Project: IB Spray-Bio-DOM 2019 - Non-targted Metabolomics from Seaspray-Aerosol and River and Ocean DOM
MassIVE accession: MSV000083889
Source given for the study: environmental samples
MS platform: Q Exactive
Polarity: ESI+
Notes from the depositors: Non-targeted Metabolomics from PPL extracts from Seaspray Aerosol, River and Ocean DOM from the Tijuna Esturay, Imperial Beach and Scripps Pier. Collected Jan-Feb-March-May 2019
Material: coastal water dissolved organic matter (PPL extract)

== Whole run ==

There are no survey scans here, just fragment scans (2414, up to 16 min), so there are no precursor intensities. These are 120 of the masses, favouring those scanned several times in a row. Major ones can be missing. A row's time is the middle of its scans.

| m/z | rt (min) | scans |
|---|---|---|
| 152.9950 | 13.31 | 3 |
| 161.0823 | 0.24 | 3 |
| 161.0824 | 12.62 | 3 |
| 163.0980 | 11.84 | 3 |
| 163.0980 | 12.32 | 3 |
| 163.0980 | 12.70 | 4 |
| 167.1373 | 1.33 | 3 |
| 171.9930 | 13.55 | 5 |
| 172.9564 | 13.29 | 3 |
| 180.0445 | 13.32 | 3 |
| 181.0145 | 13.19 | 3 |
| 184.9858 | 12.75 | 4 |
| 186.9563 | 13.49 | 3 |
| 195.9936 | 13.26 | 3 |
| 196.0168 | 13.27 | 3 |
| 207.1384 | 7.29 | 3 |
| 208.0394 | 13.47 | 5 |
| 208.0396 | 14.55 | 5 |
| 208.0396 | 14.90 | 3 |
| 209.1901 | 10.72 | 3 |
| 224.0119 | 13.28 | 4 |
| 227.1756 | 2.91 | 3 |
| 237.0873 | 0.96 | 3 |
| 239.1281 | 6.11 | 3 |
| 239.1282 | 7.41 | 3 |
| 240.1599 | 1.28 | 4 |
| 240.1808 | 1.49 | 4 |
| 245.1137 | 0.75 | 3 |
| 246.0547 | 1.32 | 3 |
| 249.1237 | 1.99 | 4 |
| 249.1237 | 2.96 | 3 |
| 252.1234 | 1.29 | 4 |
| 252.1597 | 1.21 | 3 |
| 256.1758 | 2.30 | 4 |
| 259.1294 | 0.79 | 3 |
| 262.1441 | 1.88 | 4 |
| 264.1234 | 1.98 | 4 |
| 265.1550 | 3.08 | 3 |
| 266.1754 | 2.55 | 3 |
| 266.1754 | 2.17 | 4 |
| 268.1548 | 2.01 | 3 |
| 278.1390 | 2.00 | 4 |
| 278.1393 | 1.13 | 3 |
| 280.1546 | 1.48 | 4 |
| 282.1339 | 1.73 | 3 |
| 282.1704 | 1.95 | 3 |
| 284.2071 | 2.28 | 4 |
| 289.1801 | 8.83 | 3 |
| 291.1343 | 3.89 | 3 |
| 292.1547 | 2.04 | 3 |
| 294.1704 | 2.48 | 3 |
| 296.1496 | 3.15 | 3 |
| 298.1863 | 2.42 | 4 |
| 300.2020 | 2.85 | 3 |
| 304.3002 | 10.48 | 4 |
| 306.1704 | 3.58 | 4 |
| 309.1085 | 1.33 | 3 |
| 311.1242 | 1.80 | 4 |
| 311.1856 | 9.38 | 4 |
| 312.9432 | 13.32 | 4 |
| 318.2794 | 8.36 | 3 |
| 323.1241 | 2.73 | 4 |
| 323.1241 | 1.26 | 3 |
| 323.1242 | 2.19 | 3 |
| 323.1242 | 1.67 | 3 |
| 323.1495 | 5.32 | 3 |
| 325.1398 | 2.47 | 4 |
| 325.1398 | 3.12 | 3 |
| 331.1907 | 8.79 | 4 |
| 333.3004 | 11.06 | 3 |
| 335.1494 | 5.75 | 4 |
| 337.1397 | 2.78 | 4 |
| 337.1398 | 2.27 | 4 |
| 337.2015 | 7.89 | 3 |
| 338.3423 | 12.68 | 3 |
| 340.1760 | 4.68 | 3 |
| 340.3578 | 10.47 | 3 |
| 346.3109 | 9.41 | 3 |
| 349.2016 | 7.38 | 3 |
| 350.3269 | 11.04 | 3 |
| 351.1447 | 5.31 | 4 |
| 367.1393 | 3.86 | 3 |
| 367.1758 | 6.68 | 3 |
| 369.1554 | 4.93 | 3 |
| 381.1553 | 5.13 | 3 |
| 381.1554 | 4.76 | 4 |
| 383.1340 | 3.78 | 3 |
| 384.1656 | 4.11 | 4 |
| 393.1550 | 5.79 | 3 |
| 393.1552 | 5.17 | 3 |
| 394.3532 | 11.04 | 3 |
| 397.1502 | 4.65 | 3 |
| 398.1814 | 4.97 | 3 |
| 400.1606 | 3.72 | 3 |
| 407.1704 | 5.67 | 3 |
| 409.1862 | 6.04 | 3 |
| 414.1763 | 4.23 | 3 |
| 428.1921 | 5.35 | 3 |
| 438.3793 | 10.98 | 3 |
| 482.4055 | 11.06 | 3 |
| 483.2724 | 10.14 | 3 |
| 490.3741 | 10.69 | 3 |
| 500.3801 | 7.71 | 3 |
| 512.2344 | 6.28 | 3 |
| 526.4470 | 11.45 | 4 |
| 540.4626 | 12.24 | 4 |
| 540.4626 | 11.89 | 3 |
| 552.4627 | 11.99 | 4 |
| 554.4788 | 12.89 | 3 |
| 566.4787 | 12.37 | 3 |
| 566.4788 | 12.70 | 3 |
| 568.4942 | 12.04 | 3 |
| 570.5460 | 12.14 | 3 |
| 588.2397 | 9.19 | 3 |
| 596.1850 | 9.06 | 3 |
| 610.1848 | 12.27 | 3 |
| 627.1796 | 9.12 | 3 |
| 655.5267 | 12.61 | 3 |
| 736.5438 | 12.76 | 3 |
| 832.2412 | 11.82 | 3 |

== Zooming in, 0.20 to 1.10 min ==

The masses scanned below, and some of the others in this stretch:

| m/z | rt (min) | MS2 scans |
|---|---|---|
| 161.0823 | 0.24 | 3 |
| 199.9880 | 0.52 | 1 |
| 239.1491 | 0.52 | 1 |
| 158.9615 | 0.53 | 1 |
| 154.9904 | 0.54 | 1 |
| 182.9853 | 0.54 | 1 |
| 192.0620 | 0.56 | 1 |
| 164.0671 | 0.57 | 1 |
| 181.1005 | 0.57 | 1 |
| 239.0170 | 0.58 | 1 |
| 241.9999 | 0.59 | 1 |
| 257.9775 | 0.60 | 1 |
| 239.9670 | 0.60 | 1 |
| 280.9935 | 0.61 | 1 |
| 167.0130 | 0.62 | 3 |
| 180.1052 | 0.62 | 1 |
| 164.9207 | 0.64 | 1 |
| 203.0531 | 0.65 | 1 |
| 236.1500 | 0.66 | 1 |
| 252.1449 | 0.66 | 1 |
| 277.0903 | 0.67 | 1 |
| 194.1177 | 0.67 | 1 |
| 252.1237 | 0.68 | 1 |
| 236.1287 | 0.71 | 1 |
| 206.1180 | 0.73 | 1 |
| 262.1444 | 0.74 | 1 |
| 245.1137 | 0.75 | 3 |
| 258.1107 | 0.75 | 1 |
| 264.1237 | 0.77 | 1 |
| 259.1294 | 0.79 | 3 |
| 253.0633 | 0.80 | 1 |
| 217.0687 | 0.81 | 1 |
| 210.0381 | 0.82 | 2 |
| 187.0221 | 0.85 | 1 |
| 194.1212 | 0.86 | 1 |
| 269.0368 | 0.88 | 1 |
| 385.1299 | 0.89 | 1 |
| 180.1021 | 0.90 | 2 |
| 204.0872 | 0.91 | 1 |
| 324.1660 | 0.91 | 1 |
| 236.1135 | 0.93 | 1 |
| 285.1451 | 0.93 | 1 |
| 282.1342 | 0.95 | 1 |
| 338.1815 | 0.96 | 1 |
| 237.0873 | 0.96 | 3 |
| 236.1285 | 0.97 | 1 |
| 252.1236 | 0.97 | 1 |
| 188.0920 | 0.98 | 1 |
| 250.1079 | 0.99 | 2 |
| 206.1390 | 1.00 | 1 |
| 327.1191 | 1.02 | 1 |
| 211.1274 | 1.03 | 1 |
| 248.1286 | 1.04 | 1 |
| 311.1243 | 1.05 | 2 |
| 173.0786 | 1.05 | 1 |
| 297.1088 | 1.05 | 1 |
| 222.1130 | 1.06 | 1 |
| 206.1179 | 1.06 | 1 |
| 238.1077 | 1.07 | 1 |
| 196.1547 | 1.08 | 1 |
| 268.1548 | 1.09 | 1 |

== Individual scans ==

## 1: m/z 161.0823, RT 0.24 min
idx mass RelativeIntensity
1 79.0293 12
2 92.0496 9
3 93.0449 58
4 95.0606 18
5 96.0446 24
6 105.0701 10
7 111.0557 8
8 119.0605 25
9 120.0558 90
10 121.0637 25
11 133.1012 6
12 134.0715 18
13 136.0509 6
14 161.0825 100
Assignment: The ion is C8H9N4+.

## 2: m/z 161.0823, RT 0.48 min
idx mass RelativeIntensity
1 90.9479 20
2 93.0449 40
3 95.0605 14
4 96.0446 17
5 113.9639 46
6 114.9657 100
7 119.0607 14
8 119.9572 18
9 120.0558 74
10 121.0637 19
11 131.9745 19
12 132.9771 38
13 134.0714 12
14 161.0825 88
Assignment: Losses from the precursor: HCN to 134.0714. The ion is C8H9N4+. This scan alone may not settle the call.

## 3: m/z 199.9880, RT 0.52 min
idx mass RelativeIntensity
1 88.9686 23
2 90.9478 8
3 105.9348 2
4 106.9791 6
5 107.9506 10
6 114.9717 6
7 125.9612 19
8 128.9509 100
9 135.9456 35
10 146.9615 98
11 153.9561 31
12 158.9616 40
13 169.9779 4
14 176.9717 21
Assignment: Reads as inorganic or metal-containing ion.

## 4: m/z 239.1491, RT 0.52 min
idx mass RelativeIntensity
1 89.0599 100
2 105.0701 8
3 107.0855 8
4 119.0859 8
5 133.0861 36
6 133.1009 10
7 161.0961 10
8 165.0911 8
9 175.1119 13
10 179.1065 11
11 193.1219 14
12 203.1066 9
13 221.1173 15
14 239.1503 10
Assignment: Assigned product ions: 133.0861 C6H13O3+, 119.0859 C9H11+, 105.0701 C8H9+, 89.0599 C4H9O2+. Ion formula probably C10H23O6+.
Structure candidates for C10H22O6 [M+H]+, most likely first:
pentaethylene glycol, OCCOCCOCCOCCOCCO: 0.43
something else: 0.57

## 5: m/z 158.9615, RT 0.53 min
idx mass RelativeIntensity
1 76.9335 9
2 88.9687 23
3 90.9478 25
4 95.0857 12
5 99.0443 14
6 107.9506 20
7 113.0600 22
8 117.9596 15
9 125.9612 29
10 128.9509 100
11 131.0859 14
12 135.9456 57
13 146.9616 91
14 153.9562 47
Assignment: Reads as salt cluster ion.

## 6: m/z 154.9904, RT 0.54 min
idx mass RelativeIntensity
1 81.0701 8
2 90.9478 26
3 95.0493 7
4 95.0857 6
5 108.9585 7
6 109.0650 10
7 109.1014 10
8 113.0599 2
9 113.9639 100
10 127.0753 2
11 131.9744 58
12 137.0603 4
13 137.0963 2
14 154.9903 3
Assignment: Likely iron adduct ion: FeC4H7N2O+.

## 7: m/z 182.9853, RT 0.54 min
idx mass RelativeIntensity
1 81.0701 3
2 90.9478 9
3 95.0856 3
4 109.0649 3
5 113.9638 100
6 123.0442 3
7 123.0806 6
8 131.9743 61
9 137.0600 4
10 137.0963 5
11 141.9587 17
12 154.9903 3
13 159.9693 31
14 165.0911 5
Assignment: Likely iron adduct ion: FeC5H7N2O2+. This scan alone may not settle the call.

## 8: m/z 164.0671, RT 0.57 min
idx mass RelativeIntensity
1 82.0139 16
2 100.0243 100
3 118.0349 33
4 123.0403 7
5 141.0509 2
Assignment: Likely magnesium adduct ion: MgC6H10N3O+.

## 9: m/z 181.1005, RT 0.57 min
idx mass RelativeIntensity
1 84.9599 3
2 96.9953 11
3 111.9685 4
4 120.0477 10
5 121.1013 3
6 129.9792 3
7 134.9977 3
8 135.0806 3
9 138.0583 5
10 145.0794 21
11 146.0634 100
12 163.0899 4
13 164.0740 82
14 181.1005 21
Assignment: Losses from the precursor: NH3 to 164.0740, H2O + NH3 to 146.0634, 2 H2O to 145.0794. Assigned ions: 164.0740 C6H14NO2S+, 146.0634 C6H12NOS+. C6H17N2O2S+; most likely C6H16N2O2S as [M+H]+. No structure assigned.

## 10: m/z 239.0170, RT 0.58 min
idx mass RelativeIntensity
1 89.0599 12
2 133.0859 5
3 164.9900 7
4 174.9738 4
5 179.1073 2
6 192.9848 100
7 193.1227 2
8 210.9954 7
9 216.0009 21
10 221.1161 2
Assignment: Likely calcium adduct ion: CaC8H11N2O2S+.

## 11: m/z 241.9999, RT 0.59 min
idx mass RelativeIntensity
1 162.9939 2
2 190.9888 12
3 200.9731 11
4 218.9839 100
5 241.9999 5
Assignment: Reads as inorganic or metal-containing ion.

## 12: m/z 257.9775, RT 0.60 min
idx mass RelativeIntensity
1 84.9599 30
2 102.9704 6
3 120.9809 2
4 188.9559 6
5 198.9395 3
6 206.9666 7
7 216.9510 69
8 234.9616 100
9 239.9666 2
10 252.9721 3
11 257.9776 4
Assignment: Reads as inorganic or metal-containing ion.

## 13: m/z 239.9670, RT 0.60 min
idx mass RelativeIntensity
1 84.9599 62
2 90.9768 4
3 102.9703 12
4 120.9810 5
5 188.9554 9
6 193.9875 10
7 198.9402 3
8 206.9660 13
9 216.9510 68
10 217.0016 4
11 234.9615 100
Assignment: Reads as inorganic or metal-containing ion.

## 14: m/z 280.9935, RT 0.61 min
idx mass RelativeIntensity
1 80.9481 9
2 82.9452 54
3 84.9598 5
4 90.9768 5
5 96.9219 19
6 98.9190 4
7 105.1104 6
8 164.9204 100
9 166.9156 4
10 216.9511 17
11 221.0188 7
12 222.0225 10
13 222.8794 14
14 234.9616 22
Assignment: Reads as inorganic or metal-containing ion.

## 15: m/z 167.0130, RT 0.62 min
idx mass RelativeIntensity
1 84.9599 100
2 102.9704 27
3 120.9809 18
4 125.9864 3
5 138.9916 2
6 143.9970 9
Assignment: Reads as inorganic or metal-containing ion.

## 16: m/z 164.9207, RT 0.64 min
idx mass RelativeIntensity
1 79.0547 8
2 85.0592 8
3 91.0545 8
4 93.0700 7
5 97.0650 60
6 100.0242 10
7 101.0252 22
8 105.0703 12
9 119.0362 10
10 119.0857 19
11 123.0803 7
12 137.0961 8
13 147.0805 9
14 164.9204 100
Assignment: No confident match or formula.

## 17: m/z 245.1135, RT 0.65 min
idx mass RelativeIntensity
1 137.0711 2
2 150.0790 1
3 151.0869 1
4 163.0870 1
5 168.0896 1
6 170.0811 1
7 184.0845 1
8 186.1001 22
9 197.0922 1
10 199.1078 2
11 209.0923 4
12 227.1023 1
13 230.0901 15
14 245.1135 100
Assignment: Losses from the precursor: 2 H2O to 209.0923. Assigned product ions: 209.0923 C10H13N2O3+, 199.1078 C9H15N2O3+, 197.0922 C9H13N2O3+, 137.0711 C7H9N2O+. [M+H]+ of C10H16N2O5, probably Palythine, COC1=C(NCC(=O)O)CC(O)(CO)CC1=N. Likely class: Carboxylic acids and derivatives.
Structure candidates for C10H16N2O5 [M+H]+, most likely first:
Palythine, COC1=C(NCC(=O)O)CC(O)(CO)CC1=N: 0.79
something else: 0.21

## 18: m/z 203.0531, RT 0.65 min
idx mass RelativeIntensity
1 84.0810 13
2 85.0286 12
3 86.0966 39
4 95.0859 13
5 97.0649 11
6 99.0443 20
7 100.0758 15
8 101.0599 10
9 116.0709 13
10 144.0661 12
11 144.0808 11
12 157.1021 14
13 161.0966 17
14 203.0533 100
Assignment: Small ions: 101.0599 C5H9O2+.

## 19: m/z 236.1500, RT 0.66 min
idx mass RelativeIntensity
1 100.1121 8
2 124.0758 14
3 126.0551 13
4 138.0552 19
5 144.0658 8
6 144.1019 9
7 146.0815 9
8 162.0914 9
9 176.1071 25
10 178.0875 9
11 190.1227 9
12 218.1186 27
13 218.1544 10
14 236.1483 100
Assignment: Small ions: 146.0815 C6H12NO3+, 144.1019 C7H14NO2+, 100.1121 C6H14N+.

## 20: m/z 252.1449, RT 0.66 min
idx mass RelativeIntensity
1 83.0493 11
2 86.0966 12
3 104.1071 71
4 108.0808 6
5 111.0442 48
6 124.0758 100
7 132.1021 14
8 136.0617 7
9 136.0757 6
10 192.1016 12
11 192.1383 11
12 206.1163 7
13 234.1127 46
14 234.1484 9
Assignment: C10H22NO6+; most likely C10H22NO6 as [M]+. No structure assigned. This scan alone may not settle the call.
Structure candidates for C10H22NO6 [M]+, most likely first:
C[N+](C)(C)CCOC(=O)C(O)C(O)C(O)CO (in silico): 0.14
something else: 0.86

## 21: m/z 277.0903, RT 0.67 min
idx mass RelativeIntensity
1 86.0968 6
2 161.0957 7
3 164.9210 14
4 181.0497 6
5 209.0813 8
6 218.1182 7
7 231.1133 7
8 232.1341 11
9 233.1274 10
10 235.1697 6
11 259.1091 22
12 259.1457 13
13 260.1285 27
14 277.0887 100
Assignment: Small ions: 86.0968 C5H12N+. Often a marker: 86.0968 (leucine or isoleucine immonium); isomers are possible.

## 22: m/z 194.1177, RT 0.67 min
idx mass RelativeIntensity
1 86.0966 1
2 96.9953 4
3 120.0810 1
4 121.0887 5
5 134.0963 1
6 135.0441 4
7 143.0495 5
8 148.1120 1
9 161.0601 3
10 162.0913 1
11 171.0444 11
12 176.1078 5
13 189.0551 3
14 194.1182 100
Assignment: Losses from the precursor: H2O to 176.1078, CH4O to 162.0913, C3H9N to 135.0441. The ion is C11H16NO2+. This scan alone may not settle the call.

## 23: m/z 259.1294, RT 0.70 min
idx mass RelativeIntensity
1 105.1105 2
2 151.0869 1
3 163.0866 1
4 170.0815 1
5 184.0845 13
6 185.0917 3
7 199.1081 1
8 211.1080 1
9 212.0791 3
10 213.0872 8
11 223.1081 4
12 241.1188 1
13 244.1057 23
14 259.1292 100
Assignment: Peaks explained: 223.1081 C11H15N2O3+, 213.0872 C9H13N2O4+, 185.0917 C8H13N2O3+. C11H19N2O5+; most likely C11H18N2O5 as [M+H]+. No structure assigned.
Structure candidates for C11H18N2O5 [M+H]+, most likely first:
aplysiapalythine C, CN=C1CC(O)(CO)CC(NCC(=O)O)=C1OC: 0.29
COC1=C(NC=C(O)CO)CC(O)(CO)CC1=N (in silico): 0.06
something else: 0.65

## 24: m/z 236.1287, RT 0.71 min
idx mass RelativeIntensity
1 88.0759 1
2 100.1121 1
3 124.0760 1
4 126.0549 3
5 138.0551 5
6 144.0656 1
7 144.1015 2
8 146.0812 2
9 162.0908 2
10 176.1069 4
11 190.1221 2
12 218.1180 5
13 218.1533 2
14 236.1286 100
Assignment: Assigned product ions: 218.1180 C13H16NO2+, 138.0551 C7H8NO2+. The ion is C13H18NO3+.

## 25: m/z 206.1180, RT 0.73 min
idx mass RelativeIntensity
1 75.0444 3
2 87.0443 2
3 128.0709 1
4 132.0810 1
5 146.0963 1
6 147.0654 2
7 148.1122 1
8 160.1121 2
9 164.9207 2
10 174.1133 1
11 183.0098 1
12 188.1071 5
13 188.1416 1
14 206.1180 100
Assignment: Assigned product ions: 188.1071 C12H14NO+, 160.1121 C11H14N+, 75.0444 C3H7O2+. The ion is C12H16NO2+.

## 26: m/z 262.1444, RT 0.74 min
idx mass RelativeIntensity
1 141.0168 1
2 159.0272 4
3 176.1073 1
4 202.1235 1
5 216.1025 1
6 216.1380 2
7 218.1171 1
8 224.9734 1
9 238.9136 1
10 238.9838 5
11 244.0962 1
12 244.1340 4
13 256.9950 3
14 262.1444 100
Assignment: Losses from the precursor: H2O to 244.1340, CH2O2 to 216.1380, C2H6O to 216.1025, C2H4O2 to 202.1235. The ion is C15H20NO3+. This scan alone may not settle the call.

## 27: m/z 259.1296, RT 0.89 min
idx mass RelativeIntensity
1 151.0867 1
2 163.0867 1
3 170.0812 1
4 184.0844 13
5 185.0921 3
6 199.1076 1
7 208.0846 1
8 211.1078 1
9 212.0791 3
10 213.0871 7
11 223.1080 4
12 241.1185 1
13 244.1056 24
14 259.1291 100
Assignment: Assigned ions: 223.1080 C11H15N2O3+, 213.0871 C9H13N2O4+, 185.0921 C8H13N2O3+. C11H19N2O5+; most likely C11H18N2O5 as [M+H]+. No structure assigned.
Structure candidates for C11H18N2O5 [M+H]+, most likely first:
aplysiapalythine C, CN=C1CC(O)(CO)CC(NCC(=O)O)=C1OC: 0.29
COC1=C(NC=C(O)CO)CC(O)(CO)CC1=N (in silico): 0.06
something else: 0.65

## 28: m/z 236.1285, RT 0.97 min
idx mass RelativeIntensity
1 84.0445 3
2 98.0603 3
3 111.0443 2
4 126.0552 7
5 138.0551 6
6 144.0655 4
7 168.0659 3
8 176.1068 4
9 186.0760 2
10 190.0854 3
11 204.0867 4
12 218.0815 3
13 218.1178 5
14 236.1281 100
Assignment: Assigned ions: 218.1178 C13H16NO2+, 176.1068 C11H14NO+, 144.0655 C6H10NO3+, 138.0551 C7H8NO2+, 126.0552 C6H8NO2+, 98.0603 C5H8NO+. The ion is C13H18NO3+.

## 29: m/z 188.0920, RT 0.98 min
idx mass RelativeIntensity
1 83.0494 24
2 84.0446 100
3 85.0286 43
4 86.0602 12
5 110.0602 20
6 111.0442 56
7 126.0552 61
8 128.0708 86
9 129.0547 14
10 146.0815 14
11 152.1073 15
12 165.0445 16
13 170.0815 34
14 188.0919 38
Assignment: Peaks explained: 128.0708 C6H10NO2+, 126.0552 C6H8NO2+, 84.0446 C4H6NO+. The ion is C8H14NO4+. Likely class: Organooxygen compounds.

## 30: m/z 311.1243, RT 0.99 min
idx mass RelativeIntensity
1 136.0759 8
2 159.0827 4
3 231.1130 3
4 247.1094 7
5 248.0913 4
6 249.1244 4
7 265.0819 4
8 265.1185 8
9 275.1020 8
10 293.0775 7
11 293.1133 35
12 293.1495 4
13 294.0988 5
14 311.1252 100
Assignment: Fragment formulas: 293.1133 C14H17N2O5+, 136.0759 C8H10NO+. C14H19N2O6+; most likely C14H18N2O6 as [M+H]+. No structure assigned.

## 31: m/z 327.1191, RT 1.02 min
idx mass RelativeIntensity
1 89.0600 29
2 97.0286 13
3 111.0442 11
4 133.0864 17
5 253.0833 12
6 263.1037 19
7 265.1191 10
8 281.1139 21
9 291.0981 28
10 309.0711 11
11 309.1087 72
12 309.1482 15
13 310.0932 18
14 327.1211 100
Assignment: Peaks explained: 309.1087 C14H17N2O6+, 291.0981 C14H15N2O5+, 281.1139 C13H17N2O5+, 89.0600 C4H9O2+. C14H19N2O7+; most likely C14H18N2O7 as [M+H]+. No structure assigned.

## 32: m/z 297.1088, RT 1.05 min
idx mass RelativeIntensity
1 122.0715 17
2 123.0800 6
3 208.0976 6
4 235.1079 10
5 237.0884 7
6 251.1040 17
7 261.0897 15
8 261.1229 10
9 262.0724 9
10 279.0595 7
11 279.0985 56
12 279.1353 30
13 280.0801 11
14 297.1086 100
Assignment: Fragment formulas: 279.0985 C13H15N2O5+, 251.1040 C12H15N2O4+, 235.1079 C12H15N2O3+, 208.0976 C11H14NO3+, 123.0800 C8H11O+. The ion is C13H17N2O6+.

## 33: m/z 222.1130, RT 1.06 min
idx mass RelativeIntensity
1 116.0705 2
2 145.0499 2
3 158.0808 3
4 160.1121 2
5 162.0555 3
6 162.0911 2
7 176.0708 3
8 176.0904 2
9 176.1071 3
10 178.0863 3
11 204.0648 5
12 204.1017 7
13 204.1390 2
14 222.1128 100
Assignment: Assigned ions: 204.1017 C12H14NO2+, 176.0708 C10H10NO2+, 162.0555 C9H8NO2+. The ion is C12H16NO3+.

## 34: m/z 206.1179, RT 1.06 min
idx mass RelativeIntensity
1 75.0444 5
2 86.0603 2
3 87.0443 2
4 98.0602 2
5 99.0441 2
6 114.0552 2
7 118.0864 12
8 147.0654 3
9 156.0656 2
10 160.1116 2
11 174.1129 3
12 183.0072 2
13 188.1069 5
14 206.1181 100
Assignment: Assigned ions: 188.1069 C12H14NO+, 118.0864 C5H12NO2+. The ion is C12H16NO2+.

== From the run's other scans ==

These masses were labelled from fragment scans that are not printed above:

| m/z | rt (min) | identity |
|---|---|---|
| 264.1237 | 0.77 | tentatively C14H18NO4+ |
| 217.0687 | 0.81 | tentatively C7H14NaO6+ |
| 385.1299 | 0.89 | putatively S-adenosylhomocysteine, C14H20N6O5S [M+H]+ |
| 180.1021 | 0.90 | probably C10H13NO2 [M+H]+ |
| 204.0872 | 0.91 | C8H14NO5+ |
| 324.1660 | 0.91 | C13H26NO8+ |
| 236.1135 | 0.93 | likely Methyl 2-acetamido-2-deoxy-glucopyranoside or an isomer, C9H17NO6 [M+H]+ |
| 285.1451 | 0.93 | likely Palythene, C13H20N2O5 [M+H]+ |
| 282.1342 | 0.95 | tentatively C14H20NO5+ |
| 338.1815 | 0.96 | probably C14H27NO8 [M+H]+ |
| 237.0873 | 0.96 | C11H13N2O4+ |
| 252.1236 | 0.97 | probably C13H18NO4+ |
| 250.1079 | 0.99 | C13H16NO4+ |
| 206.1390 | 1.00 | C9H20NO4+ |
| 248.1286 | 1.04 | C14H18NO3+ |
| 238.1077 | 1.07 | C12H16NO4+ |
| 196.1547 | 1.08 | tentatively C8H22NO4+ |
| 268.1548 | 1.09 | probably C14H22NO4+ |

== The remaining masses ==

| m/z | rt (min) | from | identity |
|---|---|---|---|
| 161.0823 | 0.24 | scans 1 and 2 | C8H9N4+ |
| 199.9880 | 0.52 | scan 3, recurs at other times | probably an inorganic or metal-containing ion (perhaps background, or a peak's tail) |
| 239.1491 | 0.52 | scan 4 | tentatively C10H23O6+ |
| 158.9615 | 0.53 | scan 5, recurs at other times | probably a salt cluster ion (perhaps background, or a peak's tail) |
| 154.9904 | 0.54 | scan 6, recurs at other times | probably an iron adduct ion (perhaps background, or a peak's tail) |
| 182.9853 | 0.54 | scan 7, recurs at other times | probably an iron adduct ion (perhaps background, or a peak's tail) |
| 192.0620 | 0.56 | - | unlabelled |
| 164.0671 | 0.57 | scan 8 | probably a magnesium adduct ion |
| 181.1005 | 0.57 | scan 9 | probably C6H16N2O2S [M+H]+ |
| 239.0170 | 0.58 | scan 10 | probably a calcium adduct ion |
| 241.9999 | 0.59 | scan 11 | probably an inorganic or metal-containing ion |
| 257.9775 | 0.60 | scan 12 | probably an inorganic or metal-containing ion |
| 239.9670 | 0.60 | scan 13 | probably an inorganic or metal-containing ion |
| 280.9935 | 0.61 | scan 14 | probably an inorganic or metal-containing ion |
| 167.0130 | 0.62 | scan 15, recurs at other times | probably an inorganic or metal-containing ion (perhaps background, or a peak's tail) |
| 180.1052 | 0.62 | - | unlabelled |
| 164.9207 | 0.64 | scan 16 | unlabelled |
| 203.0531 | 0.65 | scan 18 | unlabelled |
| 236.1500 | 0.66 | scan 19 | unlabelled |
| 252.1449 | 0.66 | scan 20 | probably C10H22NO6 [M]+ |
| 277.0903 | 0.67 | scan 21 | unlabelled |
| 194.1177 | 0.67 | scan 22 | probably C11H16NO2+ |
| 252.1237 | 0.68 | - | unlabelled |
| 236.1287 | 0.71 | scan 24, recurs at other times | C13H18NO3+ (perhaps background, or a peak's tail) |
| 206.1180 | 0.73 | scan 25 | C12H16NO2+ |
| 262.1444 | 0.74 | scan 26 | probably C15H20NO3+ |
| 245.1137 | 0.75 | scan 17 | likely Palythine, C10H16N2O5 [M+H]+ |
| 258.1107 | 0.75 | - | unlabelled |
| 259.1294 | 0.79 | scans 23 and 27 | probably C11H18N2O5 [M+H]+ |
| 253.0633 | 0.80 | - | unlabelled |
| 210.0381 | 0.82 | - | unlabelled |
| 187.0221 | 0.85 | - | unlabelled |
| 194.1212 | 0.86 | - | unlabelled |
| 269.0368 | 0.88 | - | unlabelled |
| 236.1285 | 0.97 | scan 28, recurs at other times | C13H18NO3+ (perhaps background, or a peak's tail) |
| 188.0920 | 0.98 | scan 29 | C8H14NO4+ |
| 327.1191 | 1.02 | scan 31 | probably C14H18N2O7 [M+H]+ |
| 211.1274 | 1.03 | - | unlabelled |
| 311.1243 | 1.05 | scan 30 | probably C14H18N2O6 [M+H]+ |
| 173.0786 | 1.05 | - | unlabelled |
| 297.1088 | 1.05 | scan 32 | C13H17N2O6+ |
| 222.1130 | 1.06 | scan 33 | C12H16NO3+ |
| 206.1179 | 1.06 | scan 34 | C12H16NO2+ |